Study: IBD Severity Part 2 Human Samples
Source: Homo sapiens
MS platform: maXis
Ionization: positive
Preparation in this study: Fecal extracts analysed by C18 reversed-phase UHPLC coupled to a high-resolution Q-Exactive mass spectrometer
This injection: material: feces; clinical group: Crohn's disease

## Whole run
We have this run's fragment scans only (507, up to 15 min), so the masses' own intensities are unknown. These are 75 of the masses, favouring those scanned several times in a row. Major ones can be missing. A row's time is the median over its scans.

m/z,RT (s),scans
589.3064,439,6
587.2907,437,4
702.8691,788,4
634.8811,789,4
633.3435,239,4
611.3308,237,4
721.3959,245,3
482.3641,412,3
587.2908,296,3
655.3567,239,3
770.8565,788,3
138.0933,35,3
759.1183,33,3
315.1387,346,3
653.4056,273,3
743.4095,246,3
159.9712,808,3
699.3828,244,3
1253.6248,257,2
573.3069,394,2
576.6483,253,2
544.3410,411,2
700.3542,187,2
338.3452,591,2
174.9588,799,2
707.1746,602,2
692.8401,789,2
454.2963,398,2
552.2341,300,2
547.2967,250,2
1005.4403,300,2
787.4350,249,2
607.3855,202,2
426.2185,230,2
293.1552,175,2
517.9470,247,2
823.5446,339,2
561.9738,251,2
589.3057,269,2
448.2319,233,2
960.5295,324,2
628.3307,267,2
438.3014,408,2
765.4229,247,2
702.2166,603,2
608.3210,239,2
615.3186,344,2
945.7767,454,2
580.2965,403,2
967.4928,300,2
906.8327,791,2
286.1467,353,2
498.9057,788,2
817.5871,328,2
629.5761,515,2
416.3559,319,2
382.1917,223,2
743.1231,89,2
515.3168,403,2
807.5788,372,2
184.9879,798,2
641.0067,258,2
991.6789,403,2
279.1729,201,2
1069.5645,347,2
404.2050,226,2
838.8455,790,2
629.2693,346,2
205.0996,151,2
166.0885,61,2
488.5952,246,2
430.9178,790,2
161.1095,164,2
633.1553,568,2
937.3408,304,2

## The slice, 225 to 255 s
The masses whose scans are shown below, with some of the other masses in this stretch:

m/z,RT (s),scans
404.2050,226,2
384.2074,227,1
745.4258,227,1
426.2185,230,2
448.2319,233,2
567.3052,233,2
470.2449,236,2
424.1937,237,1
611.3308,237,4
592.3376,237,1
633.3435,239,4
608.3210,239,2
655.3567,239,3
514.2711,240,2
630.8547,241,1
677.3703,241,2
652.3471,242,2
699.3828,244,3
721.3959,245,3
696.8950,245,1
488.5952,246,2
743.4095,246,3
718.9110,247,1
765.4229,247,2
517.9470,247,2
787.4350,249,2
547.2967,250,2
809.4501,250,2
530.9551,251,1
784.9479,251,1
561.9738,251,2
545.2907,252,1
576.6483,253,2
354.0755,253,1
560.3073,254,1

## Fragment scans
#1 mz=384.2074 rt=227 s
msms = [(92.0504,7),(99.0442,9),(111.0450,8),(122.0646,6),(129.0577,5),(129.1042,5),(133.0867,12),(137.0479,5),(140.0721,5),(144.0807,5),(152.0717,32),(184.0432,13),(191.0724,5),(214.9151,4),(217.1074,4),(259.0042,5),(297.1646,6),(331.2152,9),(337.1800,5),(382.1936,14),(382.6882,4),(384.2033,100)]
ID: Fragments with one fitting formula: 140.0721 C7H10NO2+, 129.1042 C6H13N2O+, 92.0504 C6H6N+. Formula: undetermined. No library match.

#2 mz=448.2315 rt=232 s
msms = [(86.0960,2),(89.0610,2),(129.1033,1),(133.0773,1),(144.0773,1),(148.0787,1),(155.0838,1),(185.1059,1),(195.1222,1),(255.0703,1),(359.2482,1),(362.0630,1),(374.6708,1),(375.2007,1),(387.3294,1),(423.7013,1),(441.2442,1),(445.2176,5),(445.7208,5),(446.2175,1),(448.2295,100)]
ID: Fragments with one fitting formula: 144.0773 C5H10N3O2+, 89.0610 C4H9O2+, 86.0960 C5H12N+. Commonly read as 89.0610 (polyethylene glycol unit), 86.0960 (leucine or isoleucine immonium), though other structures fit. Formula: undetermined. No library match.

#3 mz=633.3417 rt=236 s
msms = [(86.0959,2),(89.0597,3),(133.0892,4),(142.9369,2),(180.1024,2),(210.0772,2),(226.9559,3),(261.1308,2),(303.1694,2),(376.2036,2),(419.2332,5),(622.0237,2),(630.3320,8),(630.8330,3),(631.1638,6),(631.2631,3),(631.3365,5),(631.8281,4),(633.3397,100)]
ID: Fragments with one fitting formula: 89.0597 C4H9O2+, 86.0959 C5H12N+. Commonly read as 89.0597 (polyethylene glycol unit), 86.0959 (leucine or isoleucine immonium), though other structures fit. Formula: undetermined. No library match.

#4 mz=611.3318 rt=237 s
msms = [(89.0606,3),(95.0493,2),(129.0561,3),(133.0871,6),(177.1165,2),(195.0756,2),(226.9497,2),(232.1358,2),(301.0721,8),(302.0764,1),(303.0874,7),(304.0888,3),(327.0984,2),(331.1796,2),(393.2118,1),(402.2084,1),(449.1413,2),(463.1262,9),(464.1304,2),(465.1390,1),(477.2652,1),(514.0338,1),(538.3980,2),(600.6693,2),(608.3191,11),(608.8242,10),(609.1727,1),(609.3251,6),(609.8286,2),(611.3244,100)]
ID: Fragments with one fitting formula: 129.0561 C6H9O3+, 89.0606 C4H9O2+. Commonly read as 89.0606 (polyethylene glycol unit), though other structures fit. Formula: undetermined. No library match.

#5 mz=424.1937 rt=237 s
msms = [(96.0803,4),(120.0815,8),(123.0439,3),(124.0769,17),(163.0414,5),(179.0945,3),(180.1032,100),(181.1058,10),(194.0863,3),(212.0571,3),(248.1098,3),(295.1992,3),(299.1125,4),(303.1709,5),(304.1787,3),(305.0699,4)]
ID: Fragments with one fitting formula: 120.0815 C8H10N+. Ranked ion formulas (unconfirmed): C20H30N3O5S+ 0.13. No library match.

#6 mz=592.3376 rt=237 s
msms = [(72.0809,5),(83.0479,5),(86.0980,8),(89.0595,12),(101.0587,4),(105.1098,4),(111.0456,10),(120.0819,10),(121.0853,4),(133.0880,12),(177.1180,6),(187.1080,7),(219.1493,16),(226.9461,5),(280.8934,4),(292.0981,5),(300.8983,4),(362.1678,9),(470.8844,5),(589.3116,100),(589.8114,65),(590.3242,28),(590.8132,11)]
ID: Tentative composition C28H50NO12+. This spectrum alone may not be enough to confirm it.

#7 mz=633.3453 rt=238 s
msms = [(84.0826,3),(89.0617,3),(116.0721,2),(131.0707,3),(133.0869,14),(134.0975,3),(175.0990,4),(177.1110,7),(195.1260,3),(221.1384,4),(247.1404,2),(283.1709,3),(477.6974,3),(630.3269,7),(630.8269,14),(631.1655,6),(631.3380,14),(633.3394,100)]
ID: Fragments with one fitting formula: 134.0975 C9H12N+, 116.0721 C5H10NO2+. Formula: undetermined. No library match.

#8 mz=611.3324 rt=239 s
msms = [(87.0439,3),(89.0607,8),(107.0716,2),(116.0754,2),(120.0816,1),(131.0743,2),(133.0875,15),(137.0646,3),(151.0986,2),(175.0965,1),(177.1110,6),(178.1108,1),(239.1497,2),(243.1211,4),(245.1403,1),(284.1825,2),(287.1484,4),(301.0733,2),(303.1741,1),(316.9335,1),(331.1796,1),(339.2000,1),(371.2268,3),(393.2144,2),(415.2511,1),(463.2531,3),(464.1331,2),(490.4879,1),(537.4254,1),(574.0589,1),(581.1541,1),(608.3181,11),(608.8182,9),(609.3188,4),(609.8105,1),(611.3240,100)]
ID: Fragments with one fitting formula: 133.0875 C6H13O3+, 120.0816 C8H10N+, 107.0716 C4H11O3+, 89.0607 C4H9O2+, 87.0439 C4H7O2+. Commonly read as 133.0875 (polyethylene glycol unit), 89.0607 (polyethylene glycol unit), though other structures fit. Formula: undetermined. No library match.

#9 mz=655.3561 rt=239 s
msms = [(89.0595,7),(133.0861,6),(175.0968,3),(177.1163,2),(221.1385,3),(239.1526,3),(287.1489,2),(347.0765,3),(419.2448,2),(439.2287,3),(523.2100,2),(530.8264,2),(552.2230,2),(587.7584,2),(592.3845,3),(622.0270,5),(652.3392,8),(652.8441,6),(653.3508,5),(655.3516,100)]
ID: Tentative composition C28H56NaO15+.

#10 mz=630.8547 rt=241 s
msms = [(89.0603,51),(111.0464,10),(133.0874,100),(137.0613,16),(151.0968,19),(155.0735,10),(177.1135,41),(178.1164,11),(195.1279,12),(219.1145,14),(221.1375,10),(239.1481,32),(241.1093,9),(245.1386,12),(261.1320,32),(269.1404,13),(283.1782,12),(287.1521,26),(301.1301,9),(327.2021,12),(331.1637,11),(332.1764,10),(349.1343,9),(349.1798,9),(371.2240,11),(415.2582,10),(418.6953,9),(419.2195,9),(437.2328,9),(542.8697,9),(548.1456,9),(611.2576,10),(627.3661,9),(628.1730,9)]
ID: Fragments with one fitting formula: 133.0874 C6H13O3+, 89.0603 C4H9O2+. Commonly read as 133.0874 (polyethylene glycol unit), 89.0603 (polyethylene glycol unit), though other structures fit. Formula: undetermined. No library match.

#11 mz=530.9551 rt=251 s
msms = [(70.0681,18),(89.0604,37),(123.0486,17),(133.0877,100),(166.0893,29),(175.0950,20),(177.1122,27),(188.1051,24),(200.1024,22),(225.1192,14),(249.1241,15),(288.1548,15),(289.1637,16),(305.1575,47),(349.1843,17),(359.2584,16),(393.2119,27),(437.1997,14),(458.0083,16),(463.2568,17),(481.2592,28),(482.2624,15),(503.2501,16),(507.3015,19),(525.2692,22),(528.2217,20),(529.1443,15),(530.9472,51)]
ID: Fragments with one fitting formula: 133.0877 C6H13O3+, 89.0604 C4H9O2+. Commonly read as 133.0877 (polyethylene glycol unit), 89.0604 (polyethylene glycol unit), though other structures fit. Formula: undetermined. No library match.

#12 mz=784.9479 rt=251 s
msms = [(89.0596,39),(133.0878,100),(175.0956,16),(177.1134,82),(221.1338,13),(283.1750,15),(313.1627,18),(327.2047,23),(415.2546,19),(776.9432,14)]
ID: Fragments with one fitting formula: 133.0878 C6H13O3+, 89.0596 C4H9O2+. Commonly read as 133.0878 (polyethylene glycol unit), 89.0596 (polyethylene glycol unit), though other structures fit. Formula: undetermined. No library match.

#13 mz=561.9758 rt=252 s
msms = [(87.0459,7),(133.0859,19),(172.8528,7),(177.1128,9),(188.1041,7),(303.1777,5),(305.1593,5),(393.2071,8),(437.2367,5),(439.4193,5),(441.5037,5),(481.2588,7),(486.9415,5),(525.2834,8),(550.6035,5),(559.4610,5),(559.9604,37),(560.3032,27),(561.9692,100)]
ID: Precursor loses C2H5NO2 to 486.9415. Fragments with one fitting formula: 87.0459 C4H7O2+. Formula: undetermined. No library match.

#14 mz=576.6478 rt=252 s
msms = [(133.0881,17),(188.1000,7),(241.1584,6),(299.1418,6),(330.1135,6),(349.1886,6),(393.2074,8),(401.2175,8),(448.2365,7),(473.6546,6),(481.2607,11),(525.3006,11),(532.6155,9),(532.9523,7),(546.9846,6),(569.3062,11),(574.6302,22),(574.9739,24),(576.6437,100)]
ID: Tentative composition C40H82N+.

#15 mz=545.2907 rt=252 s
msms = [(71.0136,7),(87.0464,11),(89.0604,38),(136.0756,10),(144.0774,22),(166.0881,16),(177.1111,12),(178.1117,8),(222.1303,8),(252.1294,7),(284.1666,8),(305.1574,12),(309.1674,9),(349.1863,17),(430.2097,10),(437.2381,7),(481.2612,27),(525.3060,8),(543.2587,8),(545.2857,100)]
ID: Fragments with one fitting formula: 89.0604 C4H9O2+, 71.0136 C3H3O2+. Commonly read as 89.0604 (polyethylene glycol unit), though other structures fit. Formula: undetermined. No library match.

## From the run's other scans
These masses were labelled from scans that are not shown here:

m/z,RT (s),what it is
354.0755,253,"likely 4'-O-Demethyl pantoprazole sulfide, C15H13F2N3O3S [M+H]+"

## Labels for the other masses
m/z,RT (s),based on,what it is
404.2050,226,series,"likely a PEG-type polymer or detergent, in a series 44.026 Da apart in neutral mass"
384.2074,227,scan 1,unknown
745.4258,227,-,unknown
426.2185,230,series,"likely a PEG-type polymer or detergent, in a series 44.026 Da apart in neutral mass"
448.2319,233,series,"likely a PEG-type polymer or detergent, in a series 44.026 Da apart in neutral mass"
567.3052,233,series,"likely a PEG-type polymer or detergent, in a series 44.026 Da apart in neutral mass"
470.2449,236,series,"likely a PEG-type polymer or detergent, in a series 44.026 Da apart in neutral mass"
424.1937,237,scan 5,unknown
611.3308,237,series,"likely a PEG-type polymer or detergent, in a series 44.026 Da apart in neutral mass"
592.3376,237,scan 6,tentatively C28H50NO12+
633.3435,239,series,"likely a PEG-type polymer or detergent, in a series 44.026 Da apart in neutral mass"
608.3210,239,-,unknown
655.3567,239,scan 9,"tentatively C28H56NaO15+, in a PEG-type series, so probably a contaminant"
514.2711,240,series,"likely a PEG-type polymer or detergent, in a series 44.026 Da apart in neutral mass"
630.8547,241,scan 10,unknown
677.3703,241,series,"likely a PEG-type polymer or detergent, in a series 44.026 Da apart in neutral mass"
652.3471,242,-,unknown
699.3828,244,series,"likely a PEG-type polymer or detergent, in a series 44.026 Da apart in neutral mass"
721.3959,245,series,"likely a PEG-type polymer or detergent, in a series 44.026 Da apart in neutral mass"
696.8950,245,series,"likely a PEG-type polymer or detergent, in a series 44.026 Da apart in neutral mass"
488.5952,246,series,"likely a PEG-type polymer or detergent, in a series 44.026 Da apart in neutral mass"
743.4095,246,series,"likely a PEG-type polymer or detergent, in a series 44.026 Da apart in neutral mass"
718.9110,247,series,"likely a PEG-type polymer or detergent, in a series 44.026 Da apart in neutral mass"
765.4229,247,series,"likely a PEG-type polymer or detergent, in a series 44.026 Da apart in neutral mass"
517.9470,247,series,"likely a PEG-type polymer or detergent, in a series 44.026 Da apart in neutral mass"
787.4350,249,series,"likely a PEG-type polymer or detergent, in a series 44.026 Da apart in neutral mass"
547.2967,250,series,"likely a PEG-type polymer or detergent, in a series 44.026 Da apart in neutral mass"
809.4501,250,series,"likely a PEG-type polymer or detergent, in a series 44.026 Da apart in neutral mass"
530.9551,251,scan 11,unknown
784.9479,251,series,"likely a PEG-type polymer or detergent, in a series 44.026 Da apart in neutral mass"
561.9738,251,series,"likely a PEG-type polymer or detergent, in a series 44.026 Da apart in neutral mass"
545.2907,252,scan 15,unknown
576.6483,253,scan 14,"tentatively C40H82N+, in a PEG-type series, so probably a contaminant"
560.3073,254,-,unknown